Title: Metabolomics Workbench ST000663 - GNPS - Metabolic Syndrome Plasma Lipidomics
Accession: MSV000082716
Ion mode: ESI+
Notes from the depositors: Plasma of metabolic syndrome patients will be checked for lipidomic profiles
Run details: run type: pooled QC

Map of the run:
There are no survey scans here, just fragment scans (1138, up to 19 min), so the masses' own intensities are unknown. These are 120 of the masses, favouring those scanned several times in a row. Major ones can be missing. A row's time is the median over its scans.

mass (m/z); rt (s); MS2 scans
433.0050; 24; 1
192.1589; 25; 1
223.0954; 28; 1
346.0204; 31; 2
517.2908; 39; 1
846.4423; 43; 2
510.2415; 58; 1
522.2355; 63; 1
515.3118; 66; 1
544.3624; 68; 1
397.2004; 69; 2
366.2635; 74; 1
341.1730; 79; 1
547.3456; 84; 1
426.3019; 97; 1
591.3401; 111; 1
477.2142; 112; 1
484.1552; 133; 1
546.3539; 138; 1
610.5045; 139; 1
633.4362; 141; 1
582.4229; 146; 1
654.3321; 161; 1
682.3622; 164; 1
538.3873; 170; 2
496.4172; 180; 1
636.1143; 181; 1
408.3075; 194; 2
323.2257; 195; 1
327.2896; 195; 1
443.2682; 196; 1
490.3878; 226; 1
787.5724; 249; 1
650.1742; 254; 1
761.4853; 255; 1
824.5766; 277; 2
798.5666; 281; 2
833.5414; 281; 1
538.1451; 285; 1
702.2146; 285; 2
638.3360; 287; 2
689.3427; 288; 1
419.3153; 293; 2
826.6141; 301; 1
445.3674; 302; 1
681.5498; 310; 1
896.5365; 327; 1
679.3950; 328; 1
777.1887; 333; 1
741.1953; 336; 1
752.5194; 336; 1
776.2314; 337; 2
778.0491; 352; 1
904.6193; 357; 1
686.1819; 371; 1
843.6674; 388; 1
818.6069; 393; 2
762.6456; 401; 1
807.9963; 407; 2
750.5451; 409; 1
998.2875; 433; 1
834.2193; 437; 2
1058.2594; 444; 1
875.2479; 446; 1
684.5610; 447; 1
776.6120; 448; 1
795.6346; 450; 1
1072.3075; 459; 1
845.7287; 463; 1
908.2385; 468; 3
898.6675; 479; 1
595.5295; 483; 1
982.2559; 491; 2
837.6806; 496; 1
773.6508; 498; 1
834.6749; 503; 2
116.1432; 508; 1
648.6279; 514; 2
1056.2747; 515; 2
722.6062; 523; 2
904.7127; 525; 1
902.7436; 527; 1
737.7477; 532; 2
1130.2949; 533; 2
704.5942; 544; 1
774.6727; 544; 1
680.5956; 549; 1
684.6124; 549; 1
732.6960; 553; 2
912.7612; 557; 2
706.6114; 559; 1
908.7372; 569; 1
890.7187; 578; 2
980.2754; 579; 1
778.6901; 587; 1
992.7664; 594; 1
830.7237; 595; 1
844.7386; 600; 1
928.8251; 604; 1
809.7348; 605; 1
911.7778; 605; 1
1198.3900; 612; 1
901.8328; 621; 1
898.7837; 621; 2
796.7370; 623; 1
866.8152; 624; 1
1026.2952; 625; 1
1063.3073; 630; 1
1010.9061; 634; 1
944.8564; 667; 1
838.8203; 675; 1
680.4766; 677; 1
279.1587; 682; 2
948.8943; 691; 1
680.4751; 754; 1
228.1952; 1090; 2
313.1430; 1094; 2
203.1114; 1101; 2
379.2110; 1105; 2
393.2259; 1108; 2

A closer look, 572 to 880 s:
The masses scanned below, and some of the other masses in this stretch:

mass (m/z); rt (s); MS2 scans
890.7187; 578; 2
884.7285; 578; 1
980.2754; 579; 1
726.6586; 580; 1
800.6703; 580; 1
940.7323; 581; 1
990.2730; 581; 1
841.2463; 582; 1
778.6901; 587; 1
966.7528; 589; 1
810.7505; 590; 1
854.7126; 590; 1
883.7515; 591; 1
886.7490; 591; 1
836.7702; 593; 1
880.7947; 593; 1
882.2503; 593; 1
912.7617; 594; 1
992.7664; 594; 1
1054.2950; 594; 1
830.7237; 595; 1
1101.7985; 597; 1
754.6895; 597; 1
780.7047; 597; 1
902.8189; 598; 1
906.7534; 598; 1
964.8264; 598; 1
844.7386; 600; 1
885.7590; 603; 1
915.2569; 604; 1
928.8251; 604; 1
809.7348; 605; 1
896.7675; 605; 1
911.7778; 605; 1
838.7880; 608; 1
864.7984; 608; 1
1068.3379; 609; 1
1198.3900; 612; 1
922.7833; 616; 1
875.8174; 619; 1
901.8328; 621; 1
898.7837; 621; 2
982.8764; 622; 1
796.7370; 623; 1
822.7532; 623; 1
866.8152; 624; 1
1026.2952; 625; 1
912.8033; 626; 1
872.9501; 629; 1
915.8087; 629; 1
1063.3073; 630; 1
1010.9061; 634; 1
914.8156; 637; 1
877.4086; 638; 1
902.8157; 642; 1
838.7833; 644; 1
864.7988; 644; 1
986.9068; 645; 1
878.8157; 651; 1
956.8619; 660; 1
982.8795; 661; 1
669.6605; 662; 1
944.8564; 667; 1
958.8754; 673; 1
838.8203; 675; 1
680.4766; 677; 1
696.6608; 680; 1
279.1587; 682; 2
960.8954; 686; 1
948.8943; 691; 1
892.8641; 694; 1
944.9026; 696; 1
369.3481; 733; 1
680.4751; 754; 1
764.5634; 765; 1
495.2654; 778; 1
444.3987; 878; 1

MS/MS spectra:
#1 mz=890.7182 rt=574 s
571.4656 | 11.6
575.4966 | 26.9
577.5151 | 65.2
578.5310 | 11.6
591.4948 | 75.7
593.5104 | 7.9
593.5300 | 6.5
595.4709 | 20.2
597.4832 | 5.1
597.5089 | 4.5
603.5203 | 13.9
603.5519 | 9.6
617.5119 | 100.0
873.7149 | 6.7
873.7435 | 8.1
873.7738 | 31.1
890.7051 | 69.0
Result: [M+NH4]+ of TG 54:9, C57H92O6 (rule-based lipid annotation). Only the total of carbons and double bonds is known.
Peaks:
m/z 577.5151 C37H69O4+
m/z 578.5310 C40H68NO+
m/z 591.4948 C37H67O5+
m/z 593.5104 C37H69O5+
m/z 593.5300 C41H69O2+
m/z 595.4709 C39H63O4+
m/z 597.5089 C36H69O6+
m/z 603.5203 C38H69NO4+•
m/z 617.5119 C39H69O5+

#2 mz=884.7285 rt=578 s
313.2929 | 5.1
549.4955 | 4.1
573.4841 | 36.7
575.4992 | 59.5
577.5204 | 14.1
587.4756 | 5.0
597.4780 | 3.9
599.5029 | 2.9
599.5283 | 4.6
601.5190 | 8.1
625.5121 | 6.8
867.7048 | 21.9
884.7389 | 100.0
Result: Ion formula C55H98NO7+; adduct and structure open. Class: Glycerolipids.
Peaks:
m/z 573.4841 C37H65O4+
m/z 577.5204 C37H69O4+
m/z 599.5029 C39H67O4+
m/z 601.5190 C39H69O4+
m/z 867.7048 C55H95O7+ loss of NH3
m/z 884.7389 C55H98NO7+ (precursor)

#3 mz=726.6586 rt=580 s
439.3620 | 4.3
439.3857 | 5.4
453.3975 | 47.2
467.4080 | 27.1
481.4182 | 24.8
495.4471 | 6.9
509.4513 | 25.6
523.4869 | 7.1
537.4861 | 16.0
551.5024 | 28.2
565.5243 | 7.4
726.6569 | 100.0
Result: Ion formula C44H88NO6+; adduct and structure open. This scan alone may not settle the call.

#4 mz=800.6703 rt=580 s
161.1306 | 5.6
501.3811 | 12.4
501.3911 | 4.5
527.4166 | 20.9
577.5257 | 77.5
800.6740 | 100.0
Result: Best ion formula, uncertain: C50H90NO6+. This scan alone may not settle the call.

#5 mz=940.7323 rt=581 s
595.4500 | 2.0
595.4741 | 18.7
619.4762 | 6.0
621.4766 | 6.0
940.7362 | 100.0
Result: Best ion formula, uncertain: C61H98NO6+. This scan alone may not settle the call.
Peaks:
m/z 595.4500 C42H59O2+
m/z 619.4762 C44H61NO+•
m/z 621.4766 C40H63NO4+•
m/z 940.7362 C61H98NO6+ (precursor)

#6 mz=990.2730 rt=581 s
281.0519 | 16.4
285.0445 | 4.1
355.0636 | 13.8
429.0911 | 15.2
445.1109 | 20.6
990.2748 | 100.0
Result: Likely siloxane background ion. This scan alone may not settle the call.

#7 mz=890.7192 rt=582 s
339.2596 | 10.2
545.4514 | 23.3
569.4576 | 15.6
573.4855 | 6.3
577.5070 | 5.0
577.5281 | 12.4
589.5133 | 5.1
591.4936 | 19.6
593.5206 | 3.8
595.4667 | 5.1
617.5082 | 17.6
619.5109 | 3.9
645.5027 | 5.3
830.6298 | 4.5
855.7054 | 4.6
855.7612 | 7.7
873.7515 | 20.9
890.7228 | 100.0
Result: Ion formula C57H96NO6+; adduct and structure open.

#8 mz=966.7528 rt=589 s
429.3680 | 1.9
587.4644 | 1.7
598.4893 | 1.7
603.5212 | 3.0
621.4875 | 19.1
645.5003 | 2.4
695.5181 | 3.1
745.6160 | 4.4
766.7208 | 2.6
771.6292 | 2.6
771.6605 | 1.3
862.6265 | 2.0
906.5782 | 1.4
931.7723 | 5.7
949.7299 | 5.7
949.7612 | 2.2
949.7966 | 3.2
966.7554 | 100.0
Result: Ion formula C63H100NO6+; adduct and structure open.
Peaks:
m/z 587.4644 C37H63O5+
m/z 603.5212 C38H69NO4+•
m/z 621.4875 C41H65O4+
m/z 645.5003 C47H65O+
m/z 766.7208 C55H92N+
m/z 771.6292 C52H83O4+ loss of C11H17NO2
m/z 771.6605 C53H87O3+ loss of C10H13NO3
m/z 949.7299 C63H97O6+ loss of NH3
m/z 966.7554 C63H100NO6+ (precursor)

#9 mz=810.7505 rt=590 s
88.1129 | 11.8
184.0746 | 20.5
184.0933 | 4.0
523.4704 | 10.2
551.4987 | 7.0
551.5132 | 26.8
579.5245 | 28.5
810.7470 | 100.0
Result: Precursor ion composition C50H100NO6+; no structure assigned.
Peaks:
m/z 88.1129 C5H14N+
m/z 523.4704 C33H63O4+
m/z 810.7470 C50H100NO6+ (precursor)

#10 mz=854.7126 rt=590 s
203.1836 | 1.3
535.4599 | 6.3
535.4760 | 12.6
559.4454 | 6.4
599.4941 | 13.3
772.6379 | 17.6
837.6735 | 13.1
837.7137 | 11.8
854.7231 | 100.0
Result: Best ion formula, uncertain: C54H94NO6+. The selected precursor is its M+2 isotope peak.

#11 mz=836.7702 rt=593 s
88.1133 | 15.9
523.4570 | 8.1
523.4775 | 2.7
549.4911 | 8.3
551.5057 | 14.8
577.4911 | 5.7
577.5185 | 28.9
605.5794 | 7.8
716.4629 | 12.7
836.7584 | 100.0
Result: Best ion formula, uncertain: C52H102NO6+. This scan alone may not settle the call.
Peaks:
m/z 551.5057 C35H67O4+
m/z 577.5185 C37H69O4+

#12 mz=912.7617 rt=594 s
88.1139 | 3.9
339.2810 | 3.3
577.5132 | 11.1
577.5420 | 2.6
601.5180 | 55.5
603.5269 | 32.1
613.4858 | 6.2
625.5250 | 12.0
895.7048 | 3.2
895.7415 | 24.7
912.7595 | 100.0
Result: Ion formula C57H102NO7+; adduct and structure open.
Peaks:
m/z 601.5180 C39H69O4+
m/z 895.7415 C57H99O7+ loss of NH3
m/z 912.7595 C57H102NO7+ (precursor)

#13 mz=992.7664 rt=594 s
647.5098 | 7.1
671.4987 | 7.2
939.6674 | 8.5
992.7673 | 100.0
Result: Best ion formula, uncertain: C65H102NO6+.

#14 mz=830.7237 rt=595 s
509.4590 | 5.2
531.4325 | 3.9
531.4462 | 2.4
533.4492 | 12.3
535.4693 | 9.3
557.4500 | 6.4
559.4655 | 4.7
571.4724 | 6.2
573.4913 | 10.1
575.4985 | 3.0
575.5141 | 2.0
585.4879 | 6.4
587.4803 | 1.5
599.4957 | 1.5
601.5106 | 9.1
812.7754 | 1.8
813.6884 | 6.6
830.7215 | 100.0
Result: Best ion formula, uncertain: C52H96NO6+. This scan alone may not settle the call.

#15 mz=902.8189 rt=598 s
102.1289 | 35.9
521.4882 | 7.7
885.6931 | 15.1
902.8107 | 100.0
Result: Ion formula C57H108NO6+; adduct and structure open. This scan alone may not settle the call.

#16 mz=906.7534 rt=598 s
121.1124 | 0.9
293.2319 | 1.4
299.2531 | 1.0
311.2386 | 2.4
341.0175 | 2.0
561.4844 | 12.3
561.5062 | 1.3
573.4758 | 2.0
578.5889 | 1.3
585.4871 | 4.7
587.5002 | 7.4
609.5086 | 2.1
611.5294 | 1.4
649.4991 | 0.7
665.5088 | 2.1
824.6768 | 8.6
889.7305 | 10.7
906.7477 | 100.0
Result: Ion formula C58H100NO6+; adduct and structure open.
Peaks:
m/z 293.2319 C15H33O5+
m/z 561.4844 C36H65O4+
m/z 561.5062 C33H69O6+
m/z 573.4758 C36H63NO4+•
m/z 578.5889 C38H76NO2+
m/z 585.4871 C38H65O4+
m/z 587.5002 C38H67O4+
m/z 609.5086 C37H69O6+
m/z 611.5294 C40H69NO3+•
m/z 824.6768 C52H90NO6+ loss of C6H10
m/z 889.7305 C58H97O6+ loss of NH3
m/z 906.7477 C58H100NO6+ (precursor)

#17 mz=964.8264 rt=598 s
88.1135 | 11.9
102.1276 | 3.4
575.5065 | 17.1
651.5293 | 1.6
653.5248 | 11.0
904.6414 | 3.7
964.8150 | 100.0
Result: Best ion formula, uncertain: C62H110NO6+. This scan alone may not settle the call.

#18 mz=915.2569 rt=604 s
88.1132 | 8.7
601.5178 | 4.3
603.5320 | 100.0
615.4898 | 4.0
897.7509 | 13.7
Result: Likely siloxane background ion. This scan alone may not settle the call.

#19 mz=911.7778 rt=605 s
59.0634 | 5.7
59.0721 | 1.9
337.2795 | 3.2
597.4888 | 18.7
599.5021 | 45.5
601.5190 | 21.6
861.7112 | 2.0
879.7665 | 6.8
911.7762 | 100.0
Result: Ion formula C57H103N2O6+; adduct and structure open. Another ion of the same compound would help confirm this.
Peaks:
m/z 597.4888 C39H65O4+
m/z 599.5021 C39H67O4+
m/z 601.5190 C39H69O4+
m/z 911.7762 C57H103N2O6+ (precursor)

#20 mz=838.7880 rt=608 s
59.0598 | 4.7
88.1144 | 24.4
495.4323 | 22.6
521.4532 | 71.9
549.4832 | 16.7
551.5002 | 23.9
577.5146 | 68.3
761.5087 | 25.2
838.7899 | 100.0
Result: Ion formula C52H104NO6+; adduct and structure open. This scan alone may not settle the call.

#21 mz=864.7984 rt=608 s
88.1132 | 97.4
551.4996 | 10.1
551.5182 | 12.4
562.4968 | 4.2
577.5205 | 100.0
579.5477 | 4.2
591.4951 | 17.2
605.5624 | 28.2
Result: Ion formula C54H106NO6+; adduct and structure open. This scan alone may not settle the call.

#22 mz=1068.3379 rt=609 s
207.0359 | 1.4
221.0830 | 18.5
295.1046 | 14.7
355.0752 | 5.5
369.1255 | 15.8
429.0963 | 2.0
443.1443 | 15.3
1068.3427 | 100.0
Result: Likely siloxane background ion.

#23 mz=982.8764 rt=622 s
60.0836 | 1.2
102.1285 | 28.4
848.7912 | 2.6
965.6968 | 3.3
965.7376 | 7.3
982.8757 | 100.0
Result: Best ion formula, uncertain: C63H116NO6+. This scan alone may not settle the call.

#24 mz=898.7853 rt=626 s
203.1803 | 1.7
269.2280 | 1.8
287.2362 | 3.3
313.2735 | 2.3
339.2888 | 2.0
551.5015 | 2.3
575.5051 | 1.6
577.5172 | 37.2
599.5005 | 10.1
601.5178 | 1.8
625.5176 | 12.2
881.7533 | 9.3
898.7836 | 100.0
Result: triacylglycerol; TG 54:5; C57H100O6; [M+NH4]+. Only the total of carbons and double bonds is known.
Peaks:
m/z 203.1803 C15H23+
m/z 287.2362 C20H31O+
m/z 313.2735 C19H37O3+
m/z 339.2888 C21H39O3+
m/z 551.5015 C35H67O4+
m/z 575.5051 C37H67O4+
m/z 577.5172 C37H69O4+
m/z 599.5005 C39H67O4+
m/z 601.5178 C39H69O4+
m/z 625.5176 C41H69O4+
m/z 881.7533 C57H101O6+ loss of NH3
m/z 898.7836 C57H104NO6+ (precursor)

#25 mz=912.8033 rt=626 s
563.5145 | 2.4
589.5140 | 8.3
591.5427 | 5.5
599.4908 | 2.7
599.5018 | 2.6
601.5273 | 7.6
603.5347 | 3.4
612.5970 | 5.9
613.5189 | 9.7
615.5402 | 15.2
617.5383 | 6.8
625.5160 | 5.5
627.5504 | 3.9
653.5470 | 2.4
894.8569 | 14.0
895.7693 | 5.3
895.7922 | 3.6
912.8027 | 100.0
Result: Ion formula C58H106NO6+; adduct and structure open. Class: Glycerolipids.
Peaks:
m/z 599.4908 C38H65NO4+•
m/z 599.5018 C39H67O4+
m/z 603.5347 C39H71O4+
m/z 613.5189 C40H69O4+
m/z 617.5383 C39H71NO4+•
m/z 625.5160 C41H69O4+
m/z 653.5470 C43H73O4+
m/z 895.7693 C58H103O6+ loss of NH3
m/z 912.8027 C58H106NO6+ (precursor)

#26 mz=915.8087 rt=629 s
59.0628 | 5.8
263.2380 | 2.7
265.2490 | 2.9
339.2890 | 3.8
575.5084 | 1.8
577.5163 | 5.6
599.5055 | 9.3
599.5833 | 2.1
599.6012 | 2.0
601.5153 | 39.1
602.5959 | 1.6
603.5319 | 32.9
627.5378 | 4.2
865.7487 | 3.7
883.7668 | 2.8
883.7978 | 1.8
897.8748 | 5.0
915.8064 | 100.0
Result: Best ion formula, uncertain: C57H107N2O6+. Another ion of the same compound would help confirm this.
Peaks:
m/z 263.2380 C18H31O+
m/z 339.2890 C21H39O3+
m/z 599.5055 C39H67O4+
m/z 915.8064 C57H107N2O6+ (precursor)

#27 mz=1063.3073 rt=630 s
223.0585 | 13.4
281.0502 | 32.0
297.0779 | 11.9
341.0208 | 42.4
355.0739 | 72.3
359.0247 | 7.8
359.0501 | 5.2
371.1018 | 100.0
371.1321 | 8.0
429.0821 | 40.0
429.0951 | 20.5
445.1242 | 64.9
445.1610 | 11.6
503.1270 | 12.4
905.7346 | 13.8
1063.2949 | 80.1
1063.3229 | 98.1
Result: Likely siloxane background ion.

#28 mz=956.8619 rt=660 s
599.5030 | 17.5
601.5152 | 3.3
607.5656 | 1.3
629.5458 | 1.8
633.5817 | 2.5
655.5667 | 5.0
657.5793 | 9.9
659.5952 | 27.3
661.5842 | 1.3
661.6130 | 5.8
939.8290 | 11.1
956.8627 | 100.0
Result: Ion formula C61H114NO6+; adduct and structure open.
Peaks:
m/z 599.5030 C39H67O4+
m/z 601.5152 C39H69O4+
m/z 607.5656 C39H75O4+
m/z 633.5817 C41H77O4+
m/z 655.5667 C43H75O4+
m/z 657.5793 C43H77O4+
m/z 659.5952 C43H79O4+
m/z 661.6130 C43H81O4+
m/z 956.8627 C61H114NO6+ (precursor)

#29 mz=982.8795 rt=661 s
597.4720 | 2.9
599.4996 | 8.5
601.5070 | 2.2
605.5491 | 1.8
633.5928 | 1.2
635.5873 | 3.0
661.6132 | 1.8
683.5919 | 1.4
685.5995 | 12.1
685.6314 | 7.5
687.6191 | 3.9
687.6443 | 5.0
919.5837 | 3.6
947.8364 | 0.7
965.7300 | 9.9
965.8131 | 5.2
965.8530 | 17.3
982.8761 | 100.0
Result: Ion formula C63H116NO6+; adduct and structure open.
Peaks:
m/z 597.4720 C38H63NO4+•
m/z 599.4996 C39H67O4+
m/z 605.5491 C39H73O4+
m/z 633.5928 C45H77O+
m/z 661.6132 C43H81O4+
m/z 685.5995 C44H79NO4+•
m/z 685.6314 C42H85O6+
m/z 947.8364 C63H111O5+ loss of H2O + NH3
m/z 965.8530 C63H113O6+ loss of NH3
m/z 982.8761 C63H116NO6+ (precursor)

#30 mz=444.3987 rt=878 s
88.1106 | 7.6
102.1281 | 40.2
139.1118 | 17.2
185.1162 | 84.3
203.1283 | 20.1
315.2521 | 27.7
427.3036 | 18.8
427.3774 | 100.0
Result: Low-mass fragments fit 139.1118 C9H15O+, 102.1281 C6H16N+.

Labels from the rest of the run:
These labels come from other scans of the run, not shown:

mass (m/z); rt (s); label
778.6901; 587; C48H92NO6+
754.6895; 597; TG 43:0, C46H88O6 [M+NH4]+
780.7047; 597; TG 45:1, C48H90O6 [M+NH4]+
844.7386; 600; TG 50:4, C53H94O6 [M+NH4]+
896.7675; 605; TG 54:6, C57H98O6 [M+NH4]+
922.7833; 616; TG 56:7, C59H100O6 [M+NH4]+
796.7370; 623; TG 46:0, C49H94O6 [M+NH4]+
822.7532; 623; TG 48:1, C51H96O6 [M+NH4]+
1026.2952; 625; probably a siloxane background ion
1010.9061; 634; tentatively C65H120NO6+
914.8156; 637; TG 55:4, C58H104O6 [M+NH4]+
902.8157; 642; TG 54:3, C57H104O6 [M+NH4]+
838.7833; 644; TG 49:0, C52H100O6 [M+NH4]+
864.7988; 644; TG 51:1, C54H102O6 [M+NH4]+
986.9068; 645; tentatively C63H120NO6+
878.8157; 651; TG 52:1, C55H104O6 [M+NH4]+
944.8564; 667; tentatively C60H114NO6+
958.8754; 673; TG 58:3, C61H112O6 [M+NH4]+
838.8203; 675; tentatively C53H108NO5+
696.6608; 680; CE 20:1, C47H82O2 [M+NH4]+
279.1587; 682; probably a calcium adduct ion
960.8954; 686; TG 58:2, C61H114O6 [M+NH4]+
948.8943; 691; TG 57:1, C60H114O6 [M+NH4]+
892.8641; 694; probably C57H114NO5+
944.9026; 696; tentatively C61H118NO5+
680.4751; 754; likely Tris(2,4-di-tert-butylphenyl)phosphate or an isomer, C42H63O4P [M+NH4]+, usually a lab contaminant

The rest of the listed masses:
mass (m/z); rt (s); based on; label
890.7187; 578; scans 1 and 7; TG 54:9, C57H92O6 [M+NH4]+
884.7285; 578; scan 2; C55H98NO7+
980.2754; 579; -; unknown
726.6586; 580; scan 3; probably C44H88NO6+
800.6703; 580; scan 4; tentatively C50H90NO6+
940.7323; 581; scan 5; tentatively C61H98NO6+
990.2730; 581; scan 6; probably a siloxane background ion
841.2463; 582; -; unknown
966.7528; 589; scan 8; C63H100NO6+
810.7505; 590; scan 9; C50H100NO6+
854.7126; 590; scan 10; perhaps an isotope peak of C54H94NO6+
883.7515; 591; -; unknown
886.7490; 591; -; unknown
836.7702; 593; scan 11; tentatively C52H102NO6+
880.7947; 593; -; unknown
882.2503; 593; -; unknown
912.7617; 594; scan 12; C57H102NO7+
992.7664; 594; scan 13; tentatively C65H102NO6+
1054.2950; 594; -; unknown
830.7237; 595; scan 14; tentatively C52H96NO6+
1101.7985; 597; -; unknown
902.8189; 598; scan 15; probably C57H108NO6+
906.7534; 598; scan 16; C58H100NO6+
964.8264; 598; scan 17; tentatively C62H110NO6+
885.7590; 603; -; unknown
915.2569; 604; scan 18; probably a siloxane background ion
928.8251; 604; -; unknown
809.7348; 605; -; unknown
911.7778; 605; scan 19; probably C57H103N2O6+
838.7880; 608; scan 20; probably C52H104NO6+
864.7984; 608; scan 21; probably C54H106NO6+
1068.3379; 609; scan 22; probably a siloxane background ion
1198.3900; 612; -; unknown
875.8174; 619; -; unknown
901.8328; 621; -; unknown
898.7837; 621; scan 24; TG 54:5, C57H100O6 [M+NH4]+
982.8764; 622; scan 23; tentatively C63H116NO6+
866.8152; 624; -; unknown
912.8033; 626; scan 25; C58H106NO6+
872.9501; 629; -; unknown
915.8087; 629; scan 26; tentatively C57H107N2O6+
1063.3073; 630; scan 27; probably a siloxane background ion
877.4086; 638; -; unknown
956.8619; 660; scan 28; C61H114NO6+
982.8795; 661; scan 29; C63H116NO6+
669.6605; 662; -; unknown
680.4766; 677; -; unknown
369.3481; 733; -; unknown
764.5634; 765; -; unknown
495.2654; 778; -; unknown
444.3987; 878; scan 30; unknown